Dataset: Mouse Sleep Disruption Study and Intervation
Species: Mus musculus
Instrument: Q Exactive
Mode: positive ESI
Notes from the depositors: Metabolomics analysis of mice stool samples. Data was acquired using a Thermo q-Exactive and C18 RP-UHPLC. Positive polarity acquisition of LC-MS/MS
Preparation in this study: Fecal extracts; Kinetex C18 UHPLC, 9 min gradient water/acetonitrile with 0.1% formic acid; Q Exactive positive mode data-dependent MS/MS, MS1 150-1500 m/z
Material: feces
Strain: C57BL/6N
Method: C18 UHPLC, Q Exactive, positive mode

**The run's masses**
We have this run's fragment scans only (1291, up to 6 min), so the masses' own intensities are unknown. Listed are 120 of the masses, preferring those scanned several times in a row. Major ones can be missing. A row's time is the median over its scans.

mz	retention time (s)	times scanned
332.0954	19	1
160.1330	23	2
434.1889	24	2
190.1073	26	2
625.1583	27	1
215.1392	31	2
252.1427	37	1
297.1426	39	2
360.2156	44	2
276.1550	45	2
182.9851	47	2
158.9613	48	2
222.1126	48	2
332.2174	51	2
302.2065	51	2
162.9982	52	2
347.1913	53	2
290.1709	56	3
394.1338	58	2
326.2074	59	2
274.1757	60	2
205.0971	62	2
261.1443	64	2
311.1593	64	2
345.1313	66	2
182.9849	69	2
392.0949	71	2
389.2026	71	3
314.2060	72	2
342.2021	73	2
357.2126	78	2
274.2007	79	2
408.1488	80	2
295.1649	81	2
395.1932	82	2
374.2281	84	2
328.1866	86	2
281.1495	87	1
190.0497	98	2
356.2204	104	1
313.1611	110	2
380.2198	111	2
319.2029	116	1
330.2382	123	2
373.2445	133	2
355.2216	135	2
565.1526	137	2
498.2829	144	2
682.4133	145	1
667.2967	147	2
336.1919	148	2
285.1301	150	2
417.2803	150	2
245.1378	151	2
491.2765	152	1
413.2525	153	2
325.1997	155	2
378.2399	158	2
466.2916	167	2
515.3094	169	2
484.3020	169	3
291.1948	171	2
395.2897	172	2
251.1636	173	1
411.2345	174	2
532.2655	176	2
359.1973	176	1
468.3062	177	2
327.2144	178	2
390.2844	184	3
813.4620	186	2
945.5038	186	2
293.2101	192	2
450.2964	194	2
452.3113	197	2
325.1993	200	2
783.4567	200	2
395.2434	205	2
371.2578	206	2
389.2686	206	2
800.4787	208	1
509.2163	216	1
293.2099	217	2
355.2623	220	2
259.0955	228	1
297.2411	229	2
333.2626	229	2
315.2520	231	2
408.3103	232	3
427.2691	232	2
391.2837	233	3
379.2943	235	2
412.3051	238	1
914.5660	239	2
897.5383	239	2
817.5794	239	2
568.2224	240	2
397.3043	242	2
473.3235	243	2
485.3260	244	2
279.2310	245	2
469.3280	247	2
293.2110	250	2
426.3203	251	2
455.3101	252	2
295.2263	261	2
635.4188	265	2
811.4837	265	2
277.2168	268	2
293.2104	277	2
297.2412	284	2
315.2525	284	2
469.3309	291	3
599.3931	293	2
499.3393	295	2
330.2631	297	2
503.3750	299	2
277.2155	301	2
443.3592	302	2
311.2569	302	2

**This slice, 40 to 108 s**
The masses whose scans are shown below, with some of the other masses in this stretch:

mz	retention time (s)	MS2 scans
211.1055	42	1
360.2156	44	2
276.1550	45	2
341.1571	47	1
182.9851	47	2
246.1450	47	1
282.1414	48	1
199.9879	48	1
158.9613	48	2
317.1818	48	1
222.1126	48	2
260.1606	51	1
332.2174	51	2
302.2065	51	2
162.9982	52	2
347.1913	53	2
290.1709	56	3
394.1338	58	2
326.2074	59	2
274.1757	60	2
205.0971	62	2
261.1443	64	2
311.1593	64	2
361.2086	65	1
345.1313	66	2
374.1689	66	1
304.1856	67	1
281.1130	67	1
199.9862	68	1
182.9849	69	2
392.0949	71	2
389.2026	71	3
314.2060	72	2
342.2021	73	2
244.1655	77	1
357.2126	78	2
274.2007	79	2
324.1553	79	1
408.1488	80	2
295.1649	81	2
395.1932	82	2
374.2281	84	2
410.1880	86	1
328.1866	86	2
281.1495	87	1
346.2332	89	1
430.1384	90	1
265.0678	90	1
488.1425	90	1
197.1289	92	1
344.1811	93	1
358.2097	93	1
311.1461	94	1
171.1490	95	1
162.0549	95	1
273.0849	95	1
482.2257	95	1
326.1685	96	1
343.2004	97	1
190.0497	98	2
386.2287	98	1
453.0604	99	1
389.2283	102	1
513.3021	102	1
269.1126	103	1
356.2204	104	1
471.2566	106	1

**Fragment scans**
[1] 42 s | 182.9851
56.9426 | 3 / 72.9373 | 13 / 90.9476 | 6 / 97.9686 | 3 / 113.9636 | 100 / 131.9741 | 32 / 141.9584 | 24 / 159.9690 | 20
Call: Reads as inorganic or metal-containing ion. (p = 0.80)

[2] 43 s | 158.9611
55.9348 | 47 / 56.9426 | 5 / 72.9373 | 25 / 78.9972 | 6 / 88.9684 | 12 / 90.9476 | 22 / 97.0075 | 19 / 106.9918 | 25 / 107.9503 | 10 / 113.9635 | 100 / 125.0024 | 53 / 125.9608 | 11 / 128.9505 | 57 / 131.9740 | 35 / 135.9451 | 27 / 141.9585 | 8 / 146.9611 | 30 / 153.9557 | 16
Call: Reads as inorganic or metal-containing ion. (p = 0.80)

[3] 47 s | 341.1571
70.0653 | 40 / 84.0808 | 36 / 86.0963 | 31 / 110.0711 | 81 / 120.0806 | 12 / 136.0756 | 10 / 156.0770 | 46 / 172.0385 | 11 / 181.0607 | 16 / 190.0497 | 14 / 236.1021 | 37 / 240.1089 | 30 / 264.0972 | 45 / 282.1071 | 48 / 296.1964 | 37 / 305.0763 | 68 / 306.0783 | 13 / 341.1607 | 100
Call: Low-mass fragments fit 120.0806 C8H10N+, 110.0711 C5H8N3+, 86.0963 C5H12N+, 84.0808 C5H10N+, 70.0653 C4H8N+. No formula scored well. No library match.

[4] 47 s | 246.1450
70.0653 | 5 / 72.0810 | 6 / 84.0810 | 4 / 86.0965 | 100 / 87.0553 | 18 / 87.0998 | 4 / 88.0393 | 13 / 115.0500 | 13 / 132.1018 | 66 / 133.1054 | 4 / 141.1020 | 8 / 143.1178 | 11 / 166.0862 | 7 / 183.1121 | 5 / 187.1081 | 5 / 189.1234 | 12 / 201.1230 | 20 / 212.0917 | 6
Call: Ion C10H20N3O4+, likely [M+H]+ of C10H19N3O4; structure open. (p = 0.97). Likely class: Carboxylic acids and derivatives.
Chance of each structure for C10H19N3O4 [M+H]+: Asn-Leu, CC(C)CC(NC(=O)C(N)CC(N)=O)C(=O)O (12%); Asparaginyl-Isoleucine, CCC(C)C(NC(=O)C(N)CC(N)=O)C(=O)O (4%); none of these (84%)
Assigned peaks: 201.1230: C9H17N2O3+ loss of CH3NO; 189.1234: C8H17N2O3+ loss of C2H3NO; 187.1081: C8H15N2O3+ loss of C2H5NO; 183.1121: C9H15N2O2+ loss of CH5NO2; 166.0862: C9H12NO2+; 143.1178: C7H15N2O+ loss of C3H5NO3; 141.1020: C7H13N2O+ loss of C3H7NO3; 132.1018: C6H14NO2+ loss of C4H6N2O2; 115.0500: C4H7N2O2+ loss of C6H13NO2; 88.0393: C3H6NO2+ loss of C7H14N2O2; 87.0553: C3H7N2O+ loss of C7H13NO3; 86.0965: C5H12N+ loss of C5H8N2O4; 84.0810: C5H10N+ loss of C5H10N2O4; 72.0810: C4H10N+ loss of C6H10N2O4; 70.0653: C4H8N+ loss of C6H12N2O4

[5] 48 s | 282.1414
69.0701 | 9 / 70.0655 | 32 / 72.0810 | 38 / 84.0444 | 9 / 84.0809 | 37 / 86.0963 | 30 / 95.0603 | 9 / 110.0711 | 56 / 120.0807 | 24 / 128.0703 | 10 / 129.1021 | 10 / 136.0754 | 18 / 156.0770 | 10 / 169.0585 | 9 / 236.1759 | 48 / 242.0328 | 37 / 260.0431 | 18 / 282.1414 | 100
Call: Ion C11H21N3NaO4+, likely [M+Na]+ of C11H21N3O4; structure open. A better scan would help confirm this. (p = 0.72).
Assigned peaks: 282.1414: C11H21N3NaO4+ precursor; 169.0585: C5H10N2NaO3+ loss of C6H11NO; 156.0770: C6H10N3O2+ loss of C5H11NaO2; 136.0754: C8H10NO+; 129.1021: C6H13N2O+ loss of C5H8NNaO3; 128.0703: C6H10NO2+ loss of C5H11N2NaO2; 120.0807: C8H10N+; 110.0711: C5H8N3+ loss of C6H13NaO4; 95.0603: C5H7N2+ loss of C6H14NNaO4; 86.0963: C5H12N+ loss of C6H9N2NaO4; 84.0809: C5H10N+ loss of C6H11N2NaO4; 84.0444: C4H6NO+ loss of C7H15N2NaO3; 72.0810: C4H10N+; 70.0655: C4H8N+; 69.0701: C5H9+

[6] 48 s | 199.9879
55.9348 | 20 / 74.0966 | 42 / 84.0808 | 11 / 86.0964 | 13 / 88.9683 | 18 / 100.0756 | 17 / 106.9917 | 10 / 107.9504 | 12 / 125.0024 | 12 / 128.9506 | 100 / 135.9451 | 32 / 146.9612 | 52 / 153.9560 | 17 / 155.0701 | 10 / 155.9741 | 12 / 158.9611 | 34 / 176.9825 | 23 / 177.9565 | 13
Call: Reads as iron adduct ion (FeC5H8N2O3+). (p = 0.95)

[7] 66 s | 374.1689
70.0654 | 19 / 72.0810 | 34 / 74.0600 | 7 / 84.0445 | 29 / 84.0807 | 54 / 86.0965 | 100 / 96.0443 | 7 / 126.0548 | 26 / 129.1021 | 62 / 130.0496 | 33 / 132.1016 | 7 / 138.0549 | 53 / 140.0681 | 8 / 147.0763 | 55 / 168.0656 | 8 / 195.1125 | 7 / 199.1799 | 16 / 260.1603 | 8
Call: Ion C17H25N3NaO5+, likely [M+Na]+ of C17H25N3O5; structure open. This ion alone may not settle the call. (p = 0.90).
Assigned peaks: 199.1799: C11H23N2O+ loss of C6H2NNaO4; 195.1125: C10H15N2O2+ loss of C7H10NNaO3; 168.0656: C8H10NO3+; 147.0763: C5H11N2O3+; 140.0681: C5H11NNaO2+; 138.0549: C7H8NO2+; 132.1016: C6H14NO2+; 130.0496: C5H8NO3+; 129.1021: C6H13N2O+; 126.0548: C6H8NO2+; 96.0443: C5H6NO+; 86.0965: C5H12N+; 84.0807: C5H10N+; 84.0445: C4H6NO+; 74.0600: C3H8NO+; 72.0810: C4H10N+; 70.0654: C4H8N+

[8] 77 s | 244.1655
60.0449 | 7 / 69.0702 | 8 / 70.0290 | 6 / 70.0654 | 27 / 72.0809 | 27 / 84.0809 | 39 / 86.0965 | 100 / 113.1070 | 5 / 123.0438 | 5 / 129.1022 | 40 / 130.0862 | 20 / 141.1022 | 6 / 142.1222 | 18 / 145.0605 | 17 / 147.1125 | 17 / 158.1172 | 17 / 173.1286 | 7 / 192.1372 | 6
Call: Ion C11H22N3O3+, likely [M+H]+ of C11H21N3O3; structure open. (p = 0.82). Likely class: Carboxylic acids and derivatives.
Assigned peaks: 173.1286: C8H17N2O2+ loss of C3H5NO; 158.1172: C8H16NO2+ loss of C3H6N2O; 147.1125: C6H15N2O2+ loss of C5H7NO; 145.0605: C5H9N2O3+ loss of C6H13N; 142.1222: C8H16NO+ loss of C3H6N2O2; 141.1022: C7H13N2O+ loss of C4H9NO2; 130.0862: C6H12NO2+ loss of C5H10N2O; 129.1022: C6H13N2O+ loss of C5H9NO2; 123.0438: C7H7O2+; 113.1070: C6H13N2+ loss of C5H9NO3; 86.0965: C5H12N+ loss of C6H10N2O3; 84.0809: C5H10N+ loss of C6H12N2O3; 72.0809: C4H10N+ loss of C7H12N2O3; 70.0654: C4H8N+ loss of C7H14N2O3; 70.0290: C3H4NO+ loss of C8H18N2O2; 69.0702: C5H9+ loss of C6H13N3O3; 60.0449: C2H6NO+ loss of C9H16N2O2

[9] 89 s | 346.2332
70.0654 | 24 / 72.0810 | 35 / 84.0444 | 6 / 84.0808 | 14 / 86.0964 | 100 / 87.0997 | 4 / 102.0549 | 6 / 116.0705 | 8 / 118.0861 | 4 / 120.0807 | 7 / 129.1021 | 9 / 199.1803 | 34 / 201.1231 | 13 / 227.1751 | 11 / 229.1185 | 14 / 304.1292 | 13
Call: Tentatively Leu-Thr-Ile, CCC(C)C(NC(=O)C(NC(=O)C(N)CC(C)C)C(C)O)C(=O)O or a related isomer (C16H31N3O5, [M+H]+). (p = 0.51). Likely class: Polypeptides.
Assigned peaks: 229.1185: C10H17N2O4+ loss of C6H15NO; 227.1751: C12H23N2O2+ loss of C4H9NO3; 201.1231: C9H17N2O3+ loss of C7H15NO2; 199.1803: C11H23N2O+ loss of C5H9NO4; 129.1021: C6H13N2O+; 120.0807: C8H10N+; 118.0861: C5H12NO2+; 116.0705: C5H10NO2+; 102.0549: C4H8NO2+; 86.0964: C5H12N+; 84.0808: C5H10N+; 84.0444: C4H6NO+; 72.0810: C4H10N+; 70.0654: C4H8N+

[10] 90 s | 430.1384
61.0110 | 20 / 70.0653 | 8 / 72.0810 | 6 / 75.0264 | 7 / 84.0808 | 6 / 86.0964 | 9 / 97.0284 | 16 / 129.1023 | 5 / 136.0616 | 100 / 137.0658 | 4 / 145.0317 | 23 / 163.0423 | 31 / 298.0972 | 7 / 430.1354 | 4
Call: Ion C16H24N5O7S+, likely [M+H]+ of C16H23N5O7S; structure open. (p = 0.89). Likely class: 5'-deoxyribonucleosides.
Chance of each structure for C16H23N5O7S [M+H]+: CSCC1OC(n2cnc3c(NC4OC(CO)C(O)C4O)ncnc32)C(O)C1O (in silico) (20%); none of these (80%)
Assigned peaks: 430.1354: C16H24N5O7S+ precursor; 298.0972: C11H16N5O3S+ loss of C5H8O4; 163.0423: C6H11O3S+; 145.0317: C6H9O2S+; 136.0616: C5H6N5+; 129.1023: C6H13N2O+; 97.0284: C5H5O2+; 86.0964: C5H12N+; 84.0808: C5H10N+; 75.0264: C3H7S+; 72.0810: C4H10N+; 70.0653: C4H8N+; 61.0110: C2H5S+

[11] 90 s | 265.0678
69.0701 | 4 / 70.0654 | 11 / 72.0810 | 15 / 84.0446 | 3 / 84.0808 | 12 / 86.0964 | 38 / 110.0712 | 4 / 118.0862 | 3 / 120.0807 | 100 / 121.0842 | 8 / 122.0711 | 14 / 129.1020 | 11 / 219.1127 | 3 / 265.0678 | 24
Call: Low-mass fragments fit 86.0964 C5H12N+, 84.0808 C5H10N+. No formula scored well. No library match.

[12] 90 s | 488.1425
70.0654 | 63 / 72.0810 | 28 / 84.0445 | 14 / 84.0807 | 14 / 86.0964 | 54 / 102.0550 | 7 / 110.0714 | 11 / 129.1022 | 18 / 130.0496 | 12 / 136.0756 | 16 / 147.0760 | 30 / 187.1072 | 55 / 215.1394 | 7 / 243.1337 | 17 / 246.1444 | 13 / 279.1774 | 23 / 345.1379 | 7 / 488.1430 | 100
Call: Low-mass fragments fit 147.0760 C5H11N2O3+, 130.0496 C5H8NO3+, 102.0550 C4H8NO2+, 86.0964 C5H12N+, 84.0807 C5H10N+, 84.0445 C4H6NO+, 72.0810 C4H10N+, 70.0654 C4H8N+. No formula scored well. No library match.

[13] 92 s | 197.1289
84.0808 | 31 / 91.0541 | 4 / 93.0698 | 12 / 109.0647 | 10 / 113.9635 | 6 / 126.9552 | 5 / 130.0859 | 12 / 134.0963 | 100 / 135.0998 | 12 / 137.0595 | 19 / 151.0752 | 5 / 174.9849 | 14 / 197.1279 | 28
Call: Tentatively alpha-Amino-1H-pyrrole-1-hexanoic acid, NC(CCCCn1cccc1)C(=O)O (C10H16N2O2, [M+H]+). (p = 0.60). Likely class: Carboxylic acids and derivatives.
Chance of each structure for C10H16N2O2 [M+H]+: alpha-Amino-1H-pyrrole-1-hexanoic acid, NC(CCCCn1cccc1)C(=O)O (60%); Amyclenomycin, NC1C=CC(CCC(N)C(=O)O)C=C1 (6%); none of these (34%)
Assigned peaks: 197.1279: C10H17N2O2+ precursor; 151.0752: C9H11O2+ loss of CH6N2; 137.0595: C8H9O2+ loss of C2H8N2; 134.0963: C9H12N+ loss of CH5NO2; 130.0859: C6H12NO2+ loss of C4H5N; 109.0647: C7H9O+ loss of C3H8N2O; 93.0698: C7H9+ loss of C3H8N2O2; 91.0541: C7H7+ loss of C3H10N2O2; 84.0808: C5H10N+ loss of C5H7NO2

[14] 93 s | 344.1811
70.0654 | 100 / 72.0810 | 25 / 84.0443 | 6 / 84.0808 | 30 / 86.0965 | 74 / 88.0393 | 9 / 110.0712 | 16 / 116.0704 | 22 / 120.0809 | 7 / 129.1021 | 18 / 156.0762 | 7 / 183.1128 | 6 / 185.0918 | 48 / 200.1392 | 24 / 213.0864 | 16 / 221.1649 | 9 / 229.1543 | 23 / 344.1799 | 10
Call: Tentatively Asp-Pro-Ile, CCC(C)C(NC(=O)C1CCCN1C(=O)C(N)CC(=O)O)C(=O)O or a related isomer (C15H25N3O6, [M+H]+). (p = 0.52).
Chance of each structure for C15H25N3O6 [M+H]+: Asp-Pro-Ile, CCC(C)C(NC(=O)C1CCCN1C(=O)C(N)CC(=O)O)C(=O)O (24%); Asp-Pro-Leu, CC(C)CC(NC(=O)C1CCCN1C(=O)C(N)CC(=O)O)C(=O)O (16%); none of these (60%)
Assigned peaks: 344.1799: C15H26N3O6+ precursor; 229.1543: C11H21N2O3+ loss of C4H5NO3; 221.1649: C13H21N2O+ loss of C2H5NO5; 213.0864: C9H13N2O4+ loss of C6H13NO2; 200.1392: C9H18N3O2+ loss of C6H8O4; 185.0918: C8H13N2O3+ loss of C7H13NO3; 183.1128: C9H15N2O2+ loss of C6H11NO4; 156.0762: C6H10N3O2+ loss of C9H16O4; 129.1021: C6H13N2O+; 120.0809: C8H10N+; 116.0704: C5H10NO2+; 110.0712: C5H8N3+; 88.0393: C3H6NO2+; 86.0965: C5H12N+; 84.0808: C5H10N+; 84.0443: C4H6NO+; 72.0810: C4H10N+; 70.0654: C4H8N+

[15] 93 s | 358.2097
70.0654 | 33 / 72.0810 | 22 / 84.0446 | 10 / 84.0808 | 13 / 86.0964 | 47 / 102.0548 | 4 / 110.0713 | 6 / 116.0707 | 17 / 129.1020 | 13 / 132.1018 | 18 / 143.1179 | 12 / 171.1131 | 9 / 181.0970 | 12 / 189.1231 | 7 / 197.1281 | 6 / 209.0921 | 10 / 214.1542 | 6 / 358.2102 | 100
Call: Ion formula probably C18H29N3NaO3+. This ion alone may not settle the call. (p = 0.75).
Assigned peaks: 358.2102: C18H29N3NaO3+ precursor; 214.1542: C10H20N3O2+ loss of C8H9NaO; 209.0921: C10H13N2O3+ loss of C8H16NNa; 197.1281: C10H17N2O2+ loss of C8H12NNaO; 189.1231: C8H17N2O3+ loss of C10H12NNa; 181.0970: C9H13N2O2+ loss of C9H16NNaO; 171.1131: C8H15N2O2+ loss of C10H14NNaO; 143.1179: C7H15N2O+; 132.1018: C6H14NO2+; 129.1020: C6H13N2O+; 116.0707: C5H10NO2+; 110.0713: C5H8N3+; 102.0548: C4H8NO2+; 86.0964: C5H12N+; 84.0808: C5H10N+; 84.0446: C4H6NO+; 72.0810: C4H10N+; 70.0654: C4H8N+

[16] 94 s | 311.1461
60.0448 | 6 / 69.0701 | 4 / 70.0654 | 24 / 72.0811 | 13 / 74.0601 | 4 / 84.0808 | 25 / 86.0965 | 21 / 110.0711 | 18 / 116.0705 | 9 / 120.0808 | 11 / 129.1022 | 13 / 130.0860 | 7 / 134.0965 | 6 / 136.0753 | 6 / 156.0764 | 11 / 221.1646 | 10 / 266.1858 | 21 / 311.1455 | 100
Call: Ion formula probably C12H19N6O4+. This spectrum alone may not be enough to confirm it. (p = 0.68).
Assigned peaks: 311.1455: C12H19N6O4+ precursor; 221.1646: C11H19N5+•; 156.0764: C6H10N3O2+ loss of C6H9N3O2; 136.0753: C8H10NO+ loss of C4H9N5O3; 134.0965: C9H12N+ loss of C3H7N5O4; 130.0860: C6H12NO2+ loss of C6H7N5O2; 129.1022: C6H13N2O+ loss of C6H6N4O3; 120.0808: C8H10N+ loss of C4H9N5O4; 116.0705: C5H10NO2+ loss of C7H9N5O2; 110.0711: C5H8N3+; 86.0965: C5H12N+; 84.0808: C5H10N+; 74.0601: C3H8NO+; 72.0811: C4H10N+; 70.0654: C4H8N+; 69.0701: C5H9+; 60.0448: C2H6NO+

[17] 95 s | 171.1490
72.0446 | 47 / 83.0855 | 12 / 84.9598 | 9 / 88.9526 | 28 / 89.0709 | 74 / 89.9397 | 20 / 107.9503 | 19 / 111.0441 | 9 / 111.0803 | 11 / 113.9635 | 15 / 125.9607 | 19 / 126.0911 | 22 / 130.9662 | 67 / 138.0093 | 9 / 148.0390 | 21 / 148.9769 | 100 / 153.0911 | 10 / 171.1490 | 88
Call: Ion formula probably C9H19N2O+. Some main peaks are unassigned, so the spectrum may be mixed.

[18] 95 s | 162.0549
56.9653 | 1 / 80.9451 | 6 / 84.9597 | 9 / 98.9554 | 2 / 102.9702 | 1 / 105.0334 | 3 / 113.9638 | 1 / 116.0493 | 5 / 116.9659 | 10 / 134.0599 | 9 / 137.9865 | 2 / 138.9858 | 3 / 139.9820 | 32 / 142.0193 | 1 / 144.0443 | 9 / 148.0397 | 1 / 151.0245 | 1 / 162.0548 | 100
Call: Ion formula C9H8NO2+; adduct and structure open. May be an in-source fragment.

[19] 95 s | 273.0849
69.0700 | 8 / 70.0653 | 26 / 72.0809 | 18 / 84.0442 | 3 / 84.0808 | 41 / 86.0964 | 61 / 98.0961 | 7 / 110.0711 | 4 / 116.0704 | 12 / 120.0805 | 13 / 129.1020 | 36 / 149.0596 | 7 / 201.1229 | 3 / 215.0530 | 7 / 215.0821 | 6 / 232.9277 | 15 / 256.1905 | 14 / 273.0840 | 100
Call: Low-mass fragments fit 120.0805 C8H10N+, 116.0704 C5H10NO2+, 98.0961 C6H12N+, 86.0964 C5H12N+, 84.0808 C5H10N+, 84.0442 C4H6NO+, 72.0809 C4H10N+, 70.0653 C4H8N+, 69.0700 C5H9+. No formula scored well. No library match.

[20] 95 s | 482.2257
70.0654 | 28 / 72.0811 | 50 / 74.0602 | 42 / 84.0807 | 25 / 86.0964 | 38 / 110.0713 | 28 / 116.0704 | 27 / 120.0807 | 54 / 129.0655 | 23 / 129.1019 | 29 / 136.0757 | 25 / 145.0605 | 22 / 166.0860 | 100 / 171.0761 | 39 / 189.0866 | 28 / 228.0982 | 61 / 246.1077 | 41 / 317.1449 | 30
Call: Low-mass fragments fit 171.0761 C7H11N2O3+, 145.0605 C5H9N2O3+, 129.0655 C5H9N2O2+, 120.0807 C8H10N+, 116.0704 C5H10NO2+, 86.0964 C5H12N+, 84.0807 C5H10N+, 74.0602 C3H8NO+, 72.0811 C4H10N+, 70.0654 C4H8N+. No formula scored well. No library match.

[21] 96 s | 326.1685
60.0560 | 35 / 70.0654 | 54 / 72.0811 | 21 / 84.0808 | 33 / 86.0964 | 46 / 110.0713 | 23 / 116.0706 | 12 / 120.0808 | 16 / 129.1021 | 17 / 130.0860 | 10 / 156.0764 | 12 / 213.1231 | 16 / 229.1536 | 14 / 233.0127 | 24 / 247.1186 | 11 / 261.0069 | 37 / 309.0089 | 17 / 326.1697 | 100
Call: Ion formula probably C15H24N3O5+. A better scan would help confirm this. (p = 0.74).
Assigned peaks: 326.1697: C15H24N3O5+ precursor; 229.1536: C11H21N2O3+ loss of C4H3NO2; 213.1231: C10H17N2O3+ loss of C5H7NO2; 156.0764: C6H10N3O2+ loss of C9H14O3; 130.0860: C6H12NO2+ loss of C9H12N2O3; 129.1021: C6H13N2O+ loss of C9H11NO4; 120.0808: C8H10N+; 116.0706: C5H10NO2+; 110.0713: C5H8N3+; 86.0964: C5H12N+; 84.0808: C5H10N+; 72.0811: C4H10N+; 70.0654: C4H8N+

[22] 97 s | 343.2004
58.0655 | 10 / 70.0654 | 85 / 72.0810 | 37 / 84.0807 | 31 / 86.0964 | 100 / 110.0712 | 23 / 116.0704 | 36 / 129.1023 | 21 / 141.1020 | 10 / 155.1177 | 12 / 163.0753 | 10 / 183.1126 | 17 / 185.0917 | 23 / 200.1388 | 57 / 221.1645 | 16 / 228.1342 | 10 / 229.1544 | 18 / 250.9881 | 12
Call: Low-mass fragments fit 129.1023 C6H13N2O+, 116.0704 C5H10NO2+, 86.0964 C5H12N+, 84.0807 C5H10N+, 72.0810 C4H10N+, 70.0654 C4H8N+, 58.0655 C3H8N+. No formula scored well. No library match.

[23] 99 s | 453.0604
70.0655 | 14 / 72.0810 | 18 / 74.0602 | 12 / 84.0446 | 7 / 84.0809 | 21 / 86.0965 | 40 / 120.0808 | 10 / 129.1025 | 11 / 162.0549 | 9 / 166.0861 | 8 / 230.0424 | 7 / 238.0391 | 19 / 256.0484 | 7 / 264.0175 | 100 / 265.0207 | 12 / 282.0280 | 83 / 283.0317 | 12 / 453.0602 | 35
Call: Low-mass fragments fit 129.1025 C6H13N2O+, 120.0808 C8H10N+, 86.0965 C5H12N+, 84.0809 C5H10N+, 84.0446 C4H6NO+, 74.0602 C3H8NO+, 72.0810 C4H10N+, 70.0655 C4H8N+. No formula scored well. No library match.

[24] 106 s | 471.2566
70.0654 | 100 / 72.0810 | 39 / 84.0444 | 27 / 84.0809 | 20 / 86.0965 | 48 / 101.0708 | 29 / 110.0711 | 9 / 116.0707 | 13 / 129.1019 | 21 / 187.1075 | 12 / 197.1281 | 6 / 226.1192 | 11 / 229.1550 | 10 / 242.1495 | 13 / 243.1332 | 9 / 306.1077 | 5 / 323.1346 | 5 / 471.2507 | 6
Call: Ion formula probably C20H35N6O7+. This ion alone may not settle the call. (p = 0.66).
Assigned peaks: 471.2507: C20H35N6O7+ precursor; 323.1346: C14H19N4O5+ loss of C6H16N2O2; 243.1332: C11H19N2O4+; 242.1495: C11H20N3O3+; 229.1550: C11H21N2O3+; 226.1192: C10H16N3O3+; 197.1281: C10H17N2O2+; 187.1075: C8H15N2O3+; 129.1019: C6H13N2O+; 116.0707: C5H10NO2+; 110.0711: C5H8N3+; 101.0708: C4H9N2O+; 86.0965: C5H12N+; 84.0809: C5H10N+; 84.0444: C4H6NO+; 72.0810: C4H10N+; 70.0654: C4H8N+

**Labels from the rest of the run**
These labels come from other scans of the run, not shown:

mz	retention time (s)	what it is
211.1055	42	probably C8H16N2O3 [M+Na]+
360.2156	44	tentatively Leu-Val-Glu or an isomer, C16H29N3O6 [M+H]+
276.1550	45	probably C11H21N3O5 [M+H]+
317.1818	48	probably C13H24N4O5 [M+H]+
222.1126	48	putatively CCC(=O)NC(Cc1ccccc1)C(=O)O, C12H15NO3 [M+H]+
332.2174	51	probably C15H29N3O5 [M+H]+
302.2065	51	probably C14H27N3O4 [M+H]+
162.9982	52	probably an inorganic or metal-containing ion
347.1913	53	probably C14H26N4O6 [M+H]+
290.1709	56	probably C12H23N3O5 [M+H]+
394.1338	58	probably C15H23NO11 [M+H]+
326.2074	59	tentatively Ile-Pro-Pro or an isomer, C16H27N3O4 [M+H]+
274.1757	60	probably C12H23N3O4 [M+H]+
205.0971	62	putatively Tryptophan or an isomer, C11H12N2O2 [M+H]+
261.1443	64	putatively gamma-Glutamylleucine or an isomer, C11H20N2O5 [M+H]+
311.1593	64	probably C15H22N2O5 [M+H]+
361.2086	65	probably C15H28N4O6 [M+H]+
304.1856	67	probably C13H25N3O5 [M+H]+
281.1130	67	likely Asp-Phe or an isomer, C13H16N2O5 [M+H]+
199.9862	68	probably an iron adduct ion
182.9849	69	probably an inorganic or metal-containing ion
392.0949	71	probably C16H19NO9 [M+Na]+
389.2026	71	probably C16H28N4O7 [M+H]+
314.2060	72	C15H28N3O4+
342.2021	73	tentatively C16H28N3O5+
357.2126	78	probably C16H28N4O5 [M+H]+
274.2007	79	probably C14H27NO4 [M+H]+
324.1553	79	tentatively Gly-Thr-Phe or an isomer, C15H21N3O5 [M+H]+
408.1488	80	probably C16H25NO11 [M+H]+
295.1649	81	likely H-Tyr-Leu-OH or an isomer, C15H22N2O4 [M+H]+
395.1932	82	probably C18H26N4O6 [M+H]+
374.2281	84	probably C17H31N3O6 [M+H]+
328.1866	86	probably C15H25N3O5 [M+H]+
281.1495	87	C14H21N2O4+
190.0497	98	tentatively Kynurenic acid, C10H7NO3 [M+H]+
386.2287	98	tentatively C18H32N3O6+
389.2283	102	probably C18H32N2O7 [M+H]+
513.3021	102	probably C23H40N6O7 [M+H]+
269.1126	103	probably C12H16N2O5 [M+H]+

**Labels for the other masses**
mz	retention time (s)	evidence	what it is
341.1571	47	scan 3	no label
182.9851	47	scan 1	probably an inorganic or metal-containing ion
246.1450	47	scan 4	probably C10H19N3O4 [M+H]+
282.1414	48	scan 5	probably C11H21N3O4 [M+Na]+
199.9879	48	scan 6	probably an iron adduct ion
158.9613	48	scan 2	probably an inorganic or metal-containing ion
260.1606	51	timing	probably [M+H]+ of the molecule that gives 282.1414 (C11H21N3O4)
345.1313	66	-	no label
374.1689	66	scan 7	probably C17H25N3O5 [M+Na]+
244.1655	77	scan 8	probably C11H21N3O3 [M+H]+
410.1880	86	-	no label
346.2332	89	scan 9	tentatively Leu-Thr-Ile or an isomer, C16H31N3O5 [M+H]+
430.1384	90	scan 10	probably C16H23N5O7S [M+H]+
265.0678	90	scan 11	no label
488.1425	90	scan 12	no label
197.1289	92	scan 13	tentatively alpha-Amino-1H-pyrrole-1-hexanoic acid, C10H16N2O2 [M+H]+
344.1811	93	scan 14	tentatively Asp-Pro-Ile or an isomer, C15H25N3O6 [M+H]+
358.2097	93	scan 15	tentatively C18H29N3NaO3+
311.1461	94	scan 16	tentatively C12H19N6O4+
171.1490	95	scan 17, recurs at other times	tentatively C9H19N2O+ (the spectrum may be mixed) (perhaps background, or a peak's tail)
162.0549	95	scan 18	probably C9H8NO2+
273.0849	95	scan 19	no label
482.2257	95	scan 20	no label
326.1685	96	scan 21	tentatively C15H24N3O5+
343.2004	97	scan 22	no label
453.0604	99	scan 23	no label
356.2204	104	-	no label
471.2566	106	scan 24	tentatively C20H35N6O7+

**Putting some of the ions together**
- At 48 s, 2 masses probably come from one molecule, C11H21N3O4: 282.1414 [M+Na]+ and 260.1606 [M+H]+.